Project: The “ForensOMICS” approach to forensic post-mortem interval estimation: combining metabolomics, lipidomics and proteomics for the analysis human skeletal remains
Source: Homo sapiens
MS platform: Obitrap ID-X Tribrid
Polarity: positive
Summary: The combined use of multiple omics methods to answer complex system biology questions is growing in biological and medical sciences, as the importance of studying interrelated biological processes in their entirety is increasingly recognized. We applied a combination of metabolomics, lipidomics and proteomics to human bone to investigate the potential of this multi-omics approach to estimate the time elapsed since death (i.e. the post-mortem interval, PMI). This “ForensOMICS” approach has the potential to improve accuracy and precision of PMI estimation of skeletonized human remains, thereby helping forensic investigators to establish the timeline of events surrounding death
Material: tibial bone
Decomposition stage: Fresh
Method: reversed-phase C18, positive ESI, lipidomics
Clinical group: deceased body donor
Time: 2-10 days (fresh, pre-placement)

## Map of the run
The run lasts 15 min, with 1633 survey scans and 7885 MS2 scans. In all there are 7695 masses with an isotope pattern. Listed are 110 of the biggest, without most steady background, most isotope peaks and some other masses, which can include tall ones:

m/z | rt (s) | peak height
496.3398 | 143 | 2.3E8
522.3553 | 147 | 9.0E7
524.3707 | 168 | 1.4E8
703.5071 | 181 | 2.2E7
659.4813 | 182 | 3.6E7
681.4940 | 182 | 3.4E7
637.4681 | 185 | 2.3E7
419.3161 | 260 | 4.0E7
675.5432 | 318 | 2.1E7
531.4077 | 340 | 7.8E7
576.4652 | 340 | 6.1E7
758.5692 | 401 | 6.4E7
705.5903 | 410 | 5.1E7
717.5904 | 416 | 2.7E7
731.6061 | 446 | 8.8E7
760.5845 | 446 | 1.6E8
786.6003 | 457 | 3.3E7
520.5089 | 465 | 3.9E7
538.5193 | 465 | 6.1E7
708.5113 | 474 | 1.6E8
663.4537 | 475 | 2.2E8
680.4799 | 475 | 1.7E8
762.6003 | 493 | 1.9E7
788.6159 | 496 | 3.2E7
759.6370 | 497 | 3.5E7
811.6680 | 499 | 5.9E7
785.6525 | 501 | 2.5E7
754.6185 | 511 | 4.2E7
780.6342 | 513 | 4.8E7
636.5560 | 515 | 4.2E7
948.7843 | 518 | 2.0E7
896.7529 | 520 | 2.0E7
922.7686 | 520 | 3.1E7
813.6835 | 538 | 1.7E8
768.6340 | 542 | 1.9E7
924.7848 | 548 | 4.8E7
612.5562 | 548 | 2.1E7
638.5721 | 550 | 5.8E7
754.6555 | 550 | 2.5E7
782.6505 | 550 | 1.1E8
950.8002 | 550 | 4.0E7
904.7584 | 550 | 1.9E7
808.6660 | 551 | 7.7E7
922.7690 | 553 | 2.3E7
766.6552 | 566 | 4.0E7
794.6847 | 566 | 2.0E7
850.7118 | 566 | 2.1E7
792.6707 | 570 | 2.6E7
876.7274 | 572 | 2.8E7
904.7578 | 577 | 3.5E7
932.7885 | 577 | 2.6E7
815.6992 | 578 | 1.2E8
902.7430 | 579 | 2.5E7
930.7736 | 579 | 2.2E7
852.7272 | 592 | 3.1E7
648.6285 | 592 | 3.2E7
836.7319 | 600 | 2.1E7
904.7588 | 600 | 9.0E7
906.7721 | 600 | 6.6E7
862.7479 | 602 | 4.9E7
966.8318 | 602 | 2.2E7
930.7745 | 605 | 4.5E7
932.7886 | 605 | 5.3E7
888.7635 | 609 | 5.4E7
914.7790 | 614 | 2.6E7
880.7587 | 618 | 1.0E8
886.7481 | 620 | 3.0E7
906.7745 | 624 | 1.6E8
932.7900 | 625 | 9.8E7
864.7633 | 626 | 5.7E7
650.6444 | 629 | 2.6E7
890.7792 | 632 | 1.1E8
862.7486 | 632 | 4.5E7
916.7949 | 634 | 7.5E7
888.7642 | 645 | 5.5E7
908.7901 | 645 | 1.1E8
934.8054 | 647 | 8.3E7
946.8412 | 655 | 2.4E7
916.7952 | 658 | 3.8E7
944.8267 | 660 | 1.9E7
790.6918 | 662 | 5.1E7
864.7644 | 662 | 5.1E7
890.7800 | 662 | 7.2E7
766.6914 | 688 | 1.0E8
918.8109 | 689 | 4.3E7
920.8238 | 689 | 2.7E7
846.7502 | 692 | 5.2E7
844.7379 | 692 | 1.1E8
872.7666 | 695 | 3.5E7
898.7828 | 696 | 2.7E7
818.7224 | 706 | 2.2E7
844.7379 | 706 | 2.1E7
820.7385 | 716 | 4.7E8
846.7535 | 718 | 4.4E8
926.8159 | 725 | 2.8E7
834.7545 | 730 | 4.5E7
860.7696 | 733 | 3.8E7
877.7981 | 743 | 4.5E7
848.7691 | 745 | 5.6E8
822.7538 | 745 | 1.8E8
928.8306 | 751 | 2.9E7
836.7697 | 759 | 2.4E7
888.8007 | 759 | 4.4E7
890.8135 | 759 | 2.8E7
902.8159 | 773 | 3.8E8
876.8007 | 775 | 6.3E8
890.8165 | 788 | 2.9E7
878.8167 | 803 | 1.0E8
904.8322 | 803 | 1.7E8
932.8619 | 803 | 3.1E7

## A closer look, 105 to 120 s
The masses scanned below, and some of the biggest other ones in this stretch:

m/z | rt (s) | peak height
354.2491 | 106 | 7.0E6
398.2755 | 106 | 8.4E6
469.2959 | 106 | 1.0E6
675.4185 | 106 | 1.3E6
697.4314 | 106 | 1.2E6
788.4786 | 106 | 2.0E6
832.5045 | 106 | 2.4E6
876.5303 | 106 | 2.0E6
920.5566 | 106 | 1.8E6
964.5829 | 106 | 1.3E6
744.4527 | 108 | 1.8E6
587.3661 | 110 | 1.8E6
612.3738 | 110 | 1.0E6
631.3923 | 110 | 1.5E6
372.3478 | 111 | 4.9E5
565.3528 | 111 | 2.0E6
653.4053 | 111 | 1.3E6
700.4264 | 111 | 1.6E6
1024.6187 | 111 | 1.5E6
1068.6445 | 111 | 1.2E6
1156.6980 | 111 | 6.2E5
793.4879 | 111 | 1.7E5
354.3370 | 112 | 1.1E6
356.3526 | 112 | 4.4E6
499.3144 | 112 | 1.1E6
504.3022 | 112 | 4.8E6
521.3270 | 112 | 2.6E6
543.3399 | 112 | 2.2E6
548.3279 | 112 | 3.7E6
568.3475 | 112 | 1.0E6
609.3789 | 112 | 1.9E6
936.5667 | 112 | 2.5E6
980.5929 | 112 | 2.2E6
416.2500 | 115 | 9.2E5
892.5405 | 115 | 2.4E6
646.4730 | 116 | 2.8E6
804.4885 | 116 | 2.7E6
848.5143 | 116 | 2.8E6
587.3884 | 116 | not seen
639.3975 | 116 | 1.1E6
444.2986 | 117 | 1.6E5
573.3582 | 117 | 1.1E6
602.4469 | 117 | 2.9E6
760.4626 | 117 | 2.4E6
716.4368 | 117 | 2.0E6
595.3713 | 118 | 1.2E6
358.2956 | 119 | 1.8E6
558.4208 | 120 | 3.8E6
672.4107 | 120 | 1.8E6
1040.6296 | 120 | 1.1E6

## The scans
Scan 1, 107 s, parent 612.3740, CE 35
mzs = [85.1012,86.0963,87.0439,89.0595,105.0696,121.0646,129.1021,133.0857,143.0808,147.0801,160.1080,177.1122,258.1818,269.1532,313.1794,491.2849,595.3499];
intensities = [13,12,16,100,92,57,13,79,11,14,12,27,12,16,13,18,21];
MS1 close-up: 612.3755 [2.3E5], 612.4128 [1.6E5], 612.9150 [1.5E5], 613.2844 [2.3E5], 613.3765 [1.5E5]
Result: Likely formula C32H50O10 ([M+NH4]+, ion C32H54NO10+). The spectrum may be mixed.
Ranked candidates for C32H50O10 [M+NH4]+:
CC(c1ccccc1)c1ccc(OCCOCCOCCOCCOCCOCCOCCOCCOCCO)cc1 (in silico): 9%
OCCOCCOCCOCCOCCOCCOCCOCCOCCOc1ccccc1CCc1ccccc1 (in silico): 3%
not listed: 88%
Peak assignments:
m/z 85.1012 C6H13+
m/z 87.0439 C4H7O2+
m/z 89.0595 C4H9O2+
m/z 105.0696 C8H9+
m/z 121.0646 C8H9O+
m/z 133.0857 C6H13O3+
m/z 147.0801 C10H11O+
m/z 177.1122 C8H17O4+
m/z 269.1532 C18H21O2+
m/z 313.1794 C20H25O3+
m/z 491.2849 C24H43O10+

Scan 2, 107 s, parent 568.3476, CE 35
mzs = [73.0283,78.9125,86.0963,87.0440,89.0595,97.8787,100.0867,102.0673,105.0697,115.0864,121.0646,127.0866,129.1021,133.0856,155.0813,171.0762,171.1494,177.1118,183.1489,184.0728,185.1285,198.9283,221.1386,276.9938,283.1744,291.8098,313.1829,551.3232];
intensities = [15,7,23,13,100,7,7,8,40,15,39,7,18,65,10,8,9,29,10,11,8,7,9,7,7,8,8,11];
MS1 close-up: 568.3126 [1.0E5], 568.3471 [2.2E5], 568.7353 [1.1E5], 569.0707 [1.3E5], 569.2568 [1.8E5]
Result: Composition C30H50NO9+; not identified further.
Peak assignments:
m/z 73.0283 C3H5O2+
m/z 87.0440 C4H7O2+
m/z 89.0595 C4H9O2+
m/z 105.0697 C8H9+
m/z 121.0646 C8H9O+
m/z 133.0856 C6H13O3+
m/z 177.1118 C8H17O4+
m/z 221.1386 C10H21O5+
m/z 283.1744 C12H27O7+

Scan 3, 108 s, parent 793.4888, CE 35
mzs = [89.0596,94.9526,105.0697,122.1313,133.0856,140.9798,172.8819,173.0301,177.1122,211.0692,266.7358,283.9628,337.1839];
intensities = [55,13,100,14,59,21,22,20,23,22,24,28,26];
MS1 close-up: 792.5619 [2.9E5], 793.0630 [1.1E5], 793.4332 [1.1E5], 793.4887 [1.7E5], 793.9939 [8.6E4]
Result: Low-mass fragments fit 133.0856 C6H13O3+, 105.0697 C8H9+, 89.0596 C4H9O2+. No formula scored well. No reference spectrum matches. The spectrum may be mixed.

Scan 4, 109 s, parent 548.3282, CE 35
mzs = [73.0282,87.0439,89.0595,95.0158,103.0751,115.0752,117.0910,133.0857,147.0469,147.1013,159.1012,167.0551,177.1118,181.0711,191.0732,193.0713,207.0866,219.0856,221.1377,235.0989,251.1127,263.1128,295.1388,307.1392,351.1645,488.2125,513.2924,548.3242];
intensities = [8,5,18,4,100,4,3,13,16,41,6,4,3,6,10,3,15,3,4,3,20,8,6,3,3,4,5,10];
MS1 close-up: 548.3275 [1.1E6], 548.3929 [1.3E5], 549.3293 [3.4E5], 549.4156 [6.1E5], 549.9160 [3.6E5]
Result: Ion formula probably C23H50NO13+. This spectrum alone may not be enough to confirm it.
Ranked candidates for C23H46O13 [M+NH4]+:
O=COCCOCCOCCOCCOCCOCCOCCOCCOCCOCCOCCO (in silico): 11%
not listed: 89%
Peak assignments:
m/z 73.0282 C3H5O2+
m/z 87.0439 C4H7O2+
m/z 89.0595 C4H9O2+
m/z 103.0751 C5H11O2+
m/z 115.0752 C6H11O2+
m/z 133.0857 C6H13O3+
m/z 147.1013 C7H15O3+
m/z 159.1012 C8H15O3+
m/z 167.0551 C5H11O6+
m/z 181.0711 C6H13O6+
m/z 191.0732 C14H9N+•
m/z 207.0866 C8H15O6+
m/z 251.1127 C10H19O7+
m/z 263.1128 C11H19O7+
m/z 295.1388 C12H23O8+
m/z 548.3242 C23H50NO13+ precursor

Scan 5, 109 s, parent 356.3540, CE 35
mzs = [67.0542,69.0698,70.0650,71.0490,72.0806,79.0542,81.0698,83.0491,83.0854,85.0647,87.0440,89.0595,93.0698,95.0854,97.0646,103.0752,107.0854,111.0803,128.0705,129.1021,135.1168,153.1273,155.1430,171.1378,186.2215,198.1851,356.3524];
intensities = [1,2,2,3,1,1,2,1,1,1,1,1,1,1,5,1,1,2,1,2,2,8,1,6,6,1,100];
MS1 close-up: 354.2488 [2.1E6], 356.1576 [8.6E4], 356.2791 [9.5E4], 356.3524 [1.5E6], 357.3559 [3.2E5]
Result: Low-mass fragments fit 171.1378 C10H19O2+, 155.1430 C10H19O+, 153.1273 C10H17O+, 135.1168 C10H15+, 129.1021 C6H13N2O+, 128.0705 C6H10NO2+, 111.0803 C7H11O+, 107.0854 C8H11+, 103.0752 C5H11O2+, 97.0646 C6H9O+, 95.0854 C7H11+, 93.0698 C7H9+, 89.0595 C4H9O2+, 87.0440 C4H7O2+, 85.0647 C5H9O+, 83.0854 C6H11+, 83.0491 C5H7O+, 81.0698 C6H9+, 79.0542 C6H7+, 72.0806 C4H10N+, 71.0490 C4H7O+, 70.0650 C4H8N+, 69.0698 C5H9+, 67.0542 C5H7+. No formula scored well. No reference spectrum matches.

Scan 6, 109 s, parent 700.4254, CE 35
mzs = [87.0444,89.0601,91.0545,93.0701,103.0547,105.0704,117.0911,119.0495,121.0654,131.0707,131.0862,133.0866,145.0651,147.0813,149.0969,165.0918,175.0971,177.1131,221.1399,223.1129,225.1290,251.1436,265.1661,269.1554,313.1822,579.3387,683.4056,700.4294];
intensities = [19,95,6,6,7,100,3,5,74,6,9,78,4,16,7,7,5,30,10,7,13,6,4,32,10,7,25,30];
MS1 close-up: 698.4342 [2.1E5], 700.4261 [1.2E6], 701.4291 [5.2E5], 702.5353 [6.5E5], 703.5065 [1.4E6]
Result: Low-mass fragments fit 93.0701 C7H9+, 91.0545 C7H7+, 89.0601 C4H9O2+, 87.0444 C4H7O2+. No formula scored well. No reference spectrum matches.

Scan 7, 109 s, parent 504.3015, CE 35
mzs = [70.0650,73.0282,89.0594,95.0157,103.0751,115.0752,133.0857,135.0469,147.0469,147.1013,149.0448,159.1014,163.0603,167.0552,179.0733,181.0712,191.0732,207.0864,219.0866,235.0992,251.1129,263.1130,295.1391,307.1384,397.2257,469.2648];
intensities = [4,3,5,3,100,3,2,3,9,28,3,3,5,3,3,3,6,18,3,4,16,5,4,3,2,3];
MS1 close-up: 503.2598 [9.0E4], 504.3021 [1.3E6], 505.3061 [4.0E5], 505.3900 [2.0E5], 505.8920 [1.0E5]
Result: Low-mass fragments fit 147.1013 C7H15O3+, 103.0751 C5H11O2+. No formula scored well. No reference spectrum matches.

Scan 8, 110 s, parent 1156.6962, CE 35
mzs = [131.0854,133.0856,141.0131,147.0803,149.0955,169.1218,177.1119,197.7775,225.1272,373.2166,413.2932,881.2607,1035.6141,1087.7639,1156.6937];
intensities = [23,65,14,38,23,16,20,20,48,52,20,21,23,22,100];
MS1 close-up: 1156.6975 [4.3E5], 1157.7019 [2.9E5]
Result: Low-mass fragments fit 169.1218 C10H17O2+, 149.0955 C10H13O+, 133.0856 C6H13O3+, 131.0854 C10H11+. No formula scored well. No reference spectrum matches.

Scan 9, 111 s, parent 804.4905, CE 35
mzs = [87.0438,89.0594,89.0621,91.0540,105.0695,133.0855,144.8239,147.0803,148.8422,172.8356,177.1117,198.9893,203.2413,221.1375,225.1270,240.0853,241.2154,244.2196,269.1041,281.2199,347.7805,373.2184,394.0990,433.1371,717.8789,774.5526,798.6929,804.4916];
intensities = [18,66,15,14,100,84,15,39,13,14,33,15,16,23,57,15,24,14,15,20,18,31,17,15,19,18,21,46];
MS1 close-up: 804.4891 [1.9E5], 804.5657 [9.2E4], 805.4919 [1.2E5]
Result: Likely formula C44H66O12 ([M+NH4]+, ion C44H70NO12+). This scan alone may not settle the call.
Peak assignments:
m/z 87.0438 C4H7O2+
m/z 91.0540 C7H7+
m/z 105.0695 C8H9+
m/z 147.0803 C10H11O+
m/z 225.1270 C16H17O+
m/z 240.0853 C11H14NO5+
m/z 241.2154 C15H29O2+
m/z 269.1041 C16H15NO3+•
m/z 433.1371 C21H23NO9+•
m/z 804.4916 C44H70NO12+ precursor

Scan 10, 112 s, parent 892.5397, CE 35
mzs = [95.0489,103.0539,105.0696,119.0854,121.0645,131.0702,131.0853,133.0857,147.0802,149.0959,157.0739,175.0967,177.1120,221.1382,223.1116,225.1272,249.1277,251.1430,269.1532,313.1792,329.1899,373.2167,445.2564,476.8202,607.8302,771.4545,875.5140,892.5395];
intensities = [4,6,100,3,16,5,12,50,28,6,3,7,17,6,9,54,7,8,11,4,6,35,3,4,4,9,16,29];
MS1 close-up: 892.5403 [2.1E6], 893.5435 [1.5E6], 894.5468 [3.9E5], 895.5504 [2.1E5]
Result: Ion formula probably C48H78NO14+.
Ranked candidates for C48H74O14 [M+NH4]+:
CC(c1ccccc1)c1ccc(OCCOCCOCCOCCOCCOCCOCCOCCOCCOCCOCCOCCOCCO)c(C(C)c2ccccc2)c1: 23%
not listed: 77%
Peak assignments:
m/z 95.0489 C6H7O+
m/z 103.0539 C8H7+
m/z 105.0696 C8H9+
m/z 121.0645 C8H9O+
m/z 131.0702 C6H11O3+
m/z 131.0853 C10H11+
m/z 147.0802 C10H11O+
m/z 149.0959 C10H13O+
m/z 175.0967 C8H15O4+
m/z 223.1116 C16H15O+
m/z 225.1272 C16H17O+
m/z 249.1277 C18H17O+
m/z 251.1430 C18H19O+
m/z 269.1532 C18H21O2+
m/z 329.1899 C24H25O+
m/z 373.2167 C26H29O2+
m/z 875.5140 C48H75O14+ loss of NH3
m/z 892.5395 C48H78NO14+ precursor

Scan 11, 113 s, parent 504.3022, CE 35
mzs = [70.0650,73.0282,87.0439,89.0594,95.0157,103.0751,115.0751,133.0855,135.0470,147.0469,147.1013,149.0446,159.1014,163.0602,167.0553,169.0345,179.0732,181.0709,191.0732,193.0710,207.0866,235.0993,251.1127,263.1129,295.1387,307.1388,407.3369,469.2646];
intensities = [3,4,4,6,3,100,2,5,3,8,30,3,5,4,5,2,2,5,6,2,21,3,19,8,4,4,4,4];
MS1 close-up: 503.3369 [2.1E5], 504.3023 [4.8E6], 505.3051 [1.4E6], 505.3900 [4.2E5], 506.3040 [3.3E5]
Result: Low-mass fragments fit 147.1013 C7H15O3+, 103.0751 C5H11O2+, 89.0594 C4H9O2+. No formula scored well. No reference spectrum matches.

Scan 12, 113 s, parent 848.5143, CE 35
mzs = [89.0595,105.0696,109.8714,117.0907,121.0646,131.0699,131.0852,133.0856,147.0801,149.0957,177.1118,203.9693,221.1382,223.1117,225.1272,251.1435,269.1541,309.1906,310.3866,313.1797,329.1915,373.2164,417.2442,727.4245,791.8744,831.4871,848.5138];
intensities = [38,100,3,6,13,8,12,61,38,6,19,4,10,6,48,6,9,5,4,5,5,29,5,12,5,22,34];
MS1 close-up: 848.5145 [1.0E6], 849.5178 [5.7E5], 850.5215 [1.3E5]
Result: Ion formula probably C46H74NO13+.
Peak assignments:
m/z 105.0696 C8H9+
m/z 117.0907 C6H13O2+
m/z 121.0646 C8H9O+
m/z 131.0699 C6H11O3+
m/z 131.0852 C10H11+
m/z 147.0801 C10H11O+
m/z 149.0957 C10H13O+
m/z 223.1117 C16H15O+
m/z 225.1272 C16H17O+
m/z 269.1541 C18H21O2+
m/z 309.1906 C14H29O7+
m/z 313.1797 C20H25O3+
m/z 373.2164 C26H29O2+
m/z 727.4245 C38H63O13+
m/z 831.4871 C46H71O13+ loss of NH3
m/z 848.5138 C46H74NO13+ precursor

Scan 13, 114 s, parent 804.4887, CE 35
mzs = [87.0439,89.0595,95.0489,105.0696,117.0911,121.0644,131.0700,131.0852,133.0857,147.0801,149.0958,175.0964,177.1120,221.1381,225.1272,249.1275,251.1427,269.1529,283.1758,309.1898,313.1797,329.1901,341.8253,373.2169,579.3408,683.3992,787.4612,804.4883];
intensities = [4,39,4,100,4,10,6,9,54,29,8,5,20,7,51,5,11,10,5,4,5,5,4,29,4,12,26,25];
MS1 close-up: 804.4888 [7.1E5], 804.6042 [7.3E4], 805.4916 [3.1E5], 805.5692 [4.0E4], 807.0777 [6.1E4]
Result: Likely formula C44H66O12 ([M+NH4]+, ion C44H70NO12+).
Peak assignments:
m/z 87.0439 C4H7O2+
m/z 95.0489 C6H7O+
m/z 105.0696 C8H9+
m/z 121.0644 C8H9O+
m/z 131.0700 C6H11O3+
m/z 131.0852 C10H11+
m/z 147.0801 C10H11O+
m/z 149.0958 C10H13O+
m/z 175.0964 C8H15O4+
m/z 225.1272 C16H17O+
m/z 249.1275 C18H17O+
m/z 251.1427 C18H19O+
m/z 269.1529 C18H21O2+
m/z 313.1797 C20H25O3+
m/z 329.1901 C24H25O+
m/z 373.2169 C26H29O2+
m/z 683.3992 C36H59O12+
m/z 787.4612 C44H67O12+ loss of NH3
m/z 804.4883 C44H70NO12+ precursor

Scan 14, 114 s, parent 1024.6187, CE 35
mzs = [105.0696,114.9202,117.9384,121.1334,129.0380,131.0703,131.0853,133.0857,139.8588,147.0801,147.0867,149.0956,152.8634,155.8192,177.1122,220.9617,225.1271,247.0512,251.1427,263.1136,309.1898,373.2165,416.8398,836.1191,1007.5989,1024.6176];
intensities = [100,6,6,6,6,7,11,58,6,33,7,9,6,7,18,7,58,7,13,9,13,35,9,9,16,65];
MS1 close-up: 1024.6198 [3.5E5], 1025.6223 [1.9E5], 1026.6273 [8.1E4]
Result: Ion formula probably C49H95KNO18+. Another ion of the same compound would help confirm this.
Peak assignments:
m/z 105.0696 C8H9+
m/z 131.0703 C6H11O3+
m/z 131.0853 C10H11+
m/z 133.0857 C6H13O3+
m/z 147.0801 C10H11O+
m/z 149.0956 C10H13O+
m/z 177.1122 C8H17O4+
m/z 225.1271 C16H17O+
m/z 247.0512 C15H12KO+
m/z 251.1427 C18H19O+
m/z 309.1898 C14H29O7+
m/z 373.2165 C26H29O2+
m/z 1024.6176 C49H95KNO18+ precursor

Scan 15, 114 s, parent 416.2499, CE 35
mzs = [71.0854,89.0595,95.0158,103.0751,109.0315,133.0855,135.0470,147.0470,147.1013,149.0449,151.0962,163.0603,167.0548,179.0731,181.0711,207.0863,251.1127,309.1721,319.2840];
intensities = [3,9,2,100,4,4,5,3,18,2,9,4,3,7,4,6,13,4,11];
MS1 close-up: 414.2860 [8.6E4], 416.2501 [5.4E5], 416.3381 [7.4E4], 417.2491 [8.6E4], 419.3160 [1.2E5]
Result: Ion formula probably C17H38NO10+. This spectrum alone may not be enough to confirm it.
Peak assignments:
m/z 89.0595 C4H9O2+
m/z 103.0751 C5H11O2+
m/z 147.1013 C7H15O3+
m/z 151.0962 C6H15O4+
m/z 181.0711 C6H13O6+
m/z 207.0863 C8H15O6+

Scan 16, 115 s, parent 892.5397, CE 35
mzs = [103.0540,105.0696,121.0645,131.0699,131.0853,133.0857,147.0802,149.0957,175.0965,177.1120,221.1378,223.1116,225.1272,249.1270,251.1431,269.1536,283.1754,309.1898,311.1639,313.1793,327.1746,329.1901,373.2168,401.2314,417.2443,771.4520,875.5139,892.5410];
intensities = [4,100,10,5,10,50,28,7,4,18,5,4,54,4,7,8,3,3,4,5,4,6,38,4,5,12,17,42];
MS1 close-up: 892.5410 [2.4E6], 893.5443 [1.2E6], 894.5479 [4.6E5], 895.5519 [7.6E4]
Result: Ion formula probably C48H78NO14+.
Ranked candidates for C48H74O14 [M+NH4]+:
CC(c1ccccc1)c1ccc(OCCOCCOCCOCCOCCOCCOCCOCCOCCOCCOCCOCCOCCO)c(C(C)c2ccccc2)c1: 23%
not listed: 77%
Peak assignments:
m/z 103.0540 C8H7+
m/z 105.0696 C8H9+
m/z 121.0645 C8H9O+
m/z 131.0699 C6H11O3+
m/z 131.0853 C10H11+
m/z 147.0802 C10H11O+
m/z 149.0957 C10H13O+
m/z 223.1116 C16H15O+
m/z 225.1272 C16H17O+
m/z 251.1431 C18H19O+
m/z 269.1536 C18H21O2+
m/z 311.1639 C20H23O3+
m/z 313.1793 C20H25O3+
m/z 329.1901 C24H25O+
m/z 373.2168 C26H29O2+
m/z 771.4520 C40H67O14+
m/z 875.5139 C48H75O14+ loss of NH3
m/z 892.5410 C48H78NO14+ precursor

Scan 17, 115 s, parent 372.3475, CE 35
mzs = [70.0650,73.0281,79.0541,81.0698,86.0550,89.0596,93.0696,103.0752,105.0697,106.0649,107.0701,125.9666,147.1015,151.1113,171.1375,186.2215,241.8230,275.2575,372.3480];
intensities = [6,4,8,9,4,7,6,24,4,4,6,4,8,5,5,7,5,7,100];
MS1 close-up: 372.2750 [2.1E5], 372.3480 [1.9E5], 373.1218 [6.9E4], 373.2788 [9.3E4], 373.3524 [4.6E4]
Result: Candidate ion formulas, none certain: C22H46NO3+ 0.89. Top candidate: [M+H]+ of C22H45NO3. If C22H46NO3+: fragment formulas: 275.2575 C16H35O3+, 186.2215 C12H28N+, 171.1375 C10H19O2+, 151.1113 C10H15O+, 147.1015 C7H15O3+, 107.0701 C4H11O3+, 106.0649 C7H8N+, 105.0697 C8H9+, 103.0752 C5H11O2+, 93.0696 C7H9+, 81.0698 C6H9+, 79.0541 C6H7+, 73.0281 C3H5O2+, 70.0650 C4H8N+. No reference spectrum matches. The spectrum may be mixed.

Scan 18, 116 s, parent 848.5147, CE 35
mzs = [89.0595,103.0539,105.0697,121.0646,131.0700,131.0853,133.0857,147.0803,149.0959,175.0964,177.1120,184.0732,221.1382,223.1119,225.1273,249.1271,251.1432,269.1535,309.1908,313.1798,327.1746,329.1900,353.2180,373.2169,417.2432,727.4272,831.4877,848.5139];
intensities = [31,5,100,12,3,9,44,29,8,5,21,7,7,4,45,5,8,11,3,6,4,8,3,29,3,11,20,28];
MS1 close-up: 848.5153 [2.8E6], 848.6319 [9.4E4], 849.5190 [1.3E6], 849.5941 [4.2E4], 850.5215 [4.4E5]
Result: Ion formula probably C46H74NO13+.
Peak assignments:
m/z 103.0539 C8H7+
m/z 105.0697 C8H9+
m/z 121.0646 C8H9O+
m/z 131.0853 C10H11+
m/z 147.0803 C10H11O+
m/z 149.0959 C10H13O+
m/z 175.0964 C8H15O4+
m/z 223.1119 C16H15O+
m/z 225.1273 C16H17O+
m/z 249.1271 C18H17O+
m/z 251.1432 C18H19O+
m/z 269.1535 C18H21O2+
m/z 313.1798 C20H25O3+
m/z 327.1746 C24H23O+
m/z 329.1900 C24H25O+
m/z 831.4877 C46H71O13+ loss of NH3
m/z 848.5139 C46H74NO13+ precursor

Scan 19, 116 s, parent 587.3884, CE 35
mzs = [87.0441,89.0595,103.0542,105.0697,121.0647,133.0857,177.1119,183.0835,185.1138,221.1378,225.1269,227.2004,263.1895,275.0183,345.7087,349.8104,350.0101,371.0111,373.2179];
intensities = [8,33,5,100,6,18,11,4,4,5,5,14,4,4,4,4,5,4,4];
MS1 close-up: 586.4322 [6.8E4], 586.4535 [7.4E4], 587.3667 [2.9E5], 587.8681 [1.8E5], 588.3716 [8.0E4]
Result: Low-mass fragments fit 133.0857 C6H13O3+, 121.0647 C8H9O+, 105.0697 C8H9+, 89.0595 C4H9O2+, 87.0441 C4H7O2+. Candidate ion formulas, none certain: C30H55N2O9+ 0.10. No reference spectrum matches.

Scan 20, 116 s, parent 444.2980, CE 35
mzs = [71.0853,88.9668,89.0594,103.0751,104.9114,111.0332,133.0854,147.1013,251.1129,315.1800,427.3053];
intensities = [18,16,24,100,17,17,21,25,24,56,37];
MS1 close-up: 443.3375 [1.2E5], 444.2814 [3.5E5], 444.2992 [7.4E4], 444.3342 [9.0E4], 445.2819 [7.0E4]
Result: [M+NH4]+ of C20H42O7S; a weak lead is 2-[2-(2-tetradecoxyethoxy)ethoxy]ethyl hydrogen sulfate, CCCCCCCCCCCCCCOCCOCCOCCOS(=O)(=O)O or something close to it. Likely class: Organic sulfuric acids and derivatives. This scan alone may not settle the call. The spectrum may be mixed.
Peak assignments:
m/z 71.0853 C5H11+
m/z 89.0594 C4H9O2+
m/z 103.0751 C5H11O2+
m/z 133.0854 C6H13O3+
m/z 147.1013 C7H15O3+

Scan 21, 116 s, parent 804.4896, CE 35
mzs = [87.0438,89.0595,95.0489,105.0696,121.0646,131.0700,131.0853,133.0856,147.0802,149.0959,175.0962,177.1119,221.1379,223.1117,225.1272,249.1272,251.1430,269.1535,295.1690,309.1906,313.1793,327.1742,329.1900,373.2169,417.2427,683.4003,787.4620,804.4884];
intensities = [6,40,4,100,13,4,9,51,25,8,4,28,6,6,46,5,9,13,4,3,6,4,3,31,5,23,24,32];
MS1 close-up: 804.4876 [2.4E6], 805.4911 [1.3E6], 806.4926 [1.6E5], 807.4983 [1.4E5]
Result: Likely formula C44H66O12 ([M+NH4]+, ion C44H70NO12+).
Peak assignments:
m/z 87.0438 C4H7O2+
m/z 95.0489 C6H7O+
m/z 105.0696 C8H9+
m/z 121.0646 C8H9O+
m/z 131.0853 C10H11+
m/z 147.0802 C10H11O+
m/z 149.0959 C10H13O+
m/z 175.0962 C8H15O4+
m/z 223.1117 C16H15O+
m/z 225.1272 C16H17O+
m/z 249.1272 C18H17O+
m/z 251.1430 C18H19O+
m/z 269.1535 C18H21O2+
m/z 313.1793 C20H25O3+
m/z 327.1742 C24H23O+
m/z 373.2169 C26H29O2+
m/z 417.2427 C28H33O3+
m/z 683.4003 C36H59O12+
m/z 787.4620 C44H67O12+ loss of NH3
m/z 804.4884 C44H70NO12+ precursor

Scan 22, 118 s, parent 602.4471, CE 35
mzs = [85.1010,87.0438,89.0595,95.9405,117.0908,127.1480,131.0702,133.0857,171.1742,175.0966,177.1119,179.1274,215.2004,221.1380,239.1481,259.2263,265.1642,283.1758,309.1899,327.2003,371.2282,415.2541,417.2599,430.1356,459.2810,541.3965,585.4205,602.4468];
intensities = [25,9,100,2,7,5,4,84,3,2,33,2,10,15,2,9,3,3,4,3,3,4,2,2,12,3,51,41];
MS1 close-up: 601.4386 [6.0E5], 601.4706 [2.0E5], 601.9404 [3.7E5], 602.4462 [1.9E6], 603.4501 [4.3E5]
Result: Tentatively CCCCCCCCCOCCOCCOCCOCCOCCOCCOCCOCCOCCOCCO (C29H60O11, [M+NH4]+). Likely class: Organooxygen compounds.
Ranked candidates for C29H60O11 [M+NH4]+:
CCCCCCCCCOCCOCCOCCOCCOCCOCCOCCOCCOCCOCCO: 63%
not listed: 37%
Peak assignments:
m/z 85.1010 C6H13+
m/z 87.0438 C4H7O2+
m/z 89.0595 C4H9O2+
m/z 117.0908 C6H13O2+
m/z 127.1480 C9H19+
m/z 133.0857 C6H13O3+
m/z 177.1119 C8H17O4+
m/z 215.2004 C13H27O2+
m/z 221.1380 C10H21O5+
m/z 259.2263 C15H31O3+
m/z 585.4205 C29H61O11+ loss of NH3
m/z 602.4468 C29H64NO11+ precursor

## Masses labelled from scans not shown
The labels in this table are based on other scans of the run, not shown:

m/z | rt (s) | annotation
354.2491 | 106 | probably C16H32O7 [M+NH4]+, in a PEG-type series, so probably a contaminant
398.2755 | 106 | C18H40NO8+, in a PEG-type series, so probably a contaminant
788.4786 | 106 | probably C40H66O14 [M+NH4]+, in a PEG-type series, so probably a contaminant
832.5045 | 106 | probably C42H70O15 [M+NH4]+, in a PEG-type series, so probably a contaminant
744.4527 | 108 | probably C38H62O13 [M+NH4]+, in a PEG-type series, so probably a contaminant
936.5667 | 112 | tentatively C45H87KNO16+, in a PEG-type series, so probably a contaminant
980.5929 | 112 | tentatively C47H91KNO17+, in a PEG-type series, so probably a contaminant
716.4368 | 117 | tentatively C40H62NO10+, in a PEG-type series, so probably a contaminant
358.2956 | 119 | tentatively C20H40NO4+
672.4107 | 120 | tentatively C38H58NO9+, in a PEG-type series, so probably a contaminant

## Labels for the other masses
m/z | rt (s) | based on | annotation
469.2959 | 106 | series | probably a PEG-type polymer or detergent, in a series with steps of C2H4O
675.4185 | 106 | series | probably a PEG-type polymer or detergent, in a series with steps of C2H4O
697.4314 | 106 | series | probably a PEG-type polymer or detergent, in a series with steps of C2H4O
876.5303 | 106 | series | probably a PEG-type polymer or detergent, in a series with steps of C2H4O
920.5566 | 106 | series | probably a PEG-type polymer or detergent, in a series with steps of C2H4O
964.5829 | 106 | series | probably a PEG-type polymer or detergent, in a series with steps of C2H4O
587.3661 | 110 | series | probably a PEG-type polymer or detergent, in a series with steps of C2H4O
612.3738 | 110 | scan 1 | probably C32H50O10 [M+NH4]+ (the spectrum may be mixed), in a PEG-type series, so probably a contaminant
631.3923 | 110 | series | probably a PEG-type polymer or detergent, in a series with steps of C2H4O
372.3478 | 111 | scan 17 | not assigned
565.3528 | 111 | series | probably a PEG-type polymer or detergent, in a series with steps of C2H4O
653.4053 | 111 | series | probably a PEG-type polymer or detergent, in a series with steps of C2H4O
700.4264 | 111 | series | probably a PEG-type polymer or detergent, in a series with steps of C2H4O
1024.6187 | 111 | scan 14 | tentatively C49H95KNO18+, in a PEG-type series, so probably a contaminant
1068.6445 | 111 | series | probably a PEG-type polymer or detergent, in a series with steps of C2H4O
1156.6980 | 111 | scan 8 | not assigned
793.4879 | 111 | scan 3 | not assigned
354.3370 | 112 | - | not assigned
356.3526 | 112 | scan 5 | not assigned
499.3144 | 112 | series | probably a PEG-type polymer or detergent, in a series with steps of C2H4O
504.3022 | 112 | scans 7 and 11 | not assigned
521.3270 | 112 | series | probably a PEG-type polymer or detergent, in a series with steps of C2H4O
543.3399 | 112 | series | probably a PEG-type polymer or detergent, in a series with steps of C2H4O
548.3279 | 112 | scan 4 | tentatively C23H50NO13+
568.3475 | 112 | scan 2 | C30H50NO9+, in a PEG-type series, so probably a contaminant
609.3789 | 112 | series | probably a PEG-type polymer or detergent, in a series with steps of C2H4O
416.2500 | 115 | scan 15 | tentatively C17H38NO10+
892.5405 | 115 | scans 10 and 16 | tentatively C48H78NO14+, in a PEG-type series, so probably a contaminant
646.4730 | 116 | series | probably a PEG-type polymer or detergent, in a series with steps of C2H4O
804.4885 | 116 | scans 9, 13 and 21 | probably C44H66O12 [M+NH4]+, in a PEG-type series, so probably a contaminant
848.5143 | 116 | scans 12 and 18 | tentatively C46H74NO13+, in a PEG-type series, so probably a contaminant
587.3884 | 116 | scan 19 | not assigned
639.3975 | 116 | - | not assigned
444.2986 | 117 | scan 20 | tentatively 2-[2-(2-tetradecoxyethoxy)ethoxy]ethyl hydrogen sulfate or an isomer, C20H42O7S [M+NH4]+ (the spectrum may be mixed), usually a lab contaminant
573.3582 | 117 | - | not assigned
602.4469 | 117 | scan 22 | tentatively CCCCCCCCCOCCOCCOCCOCCOCCOCCOCCOCCOCCOCCO, C29H60O11 [M+NH4]+, usually a lab contaminant
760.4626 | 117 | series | probably a PEG-type polymer or detergent, in a series with steps of C2H4O
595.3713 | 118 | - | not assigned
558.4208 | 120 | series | probably a PEG-type polymer or detergent, in a series with steps of C2H4O
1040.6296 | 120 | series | probably a PEG-type polymer or detergent, in a series with steps of C2H4O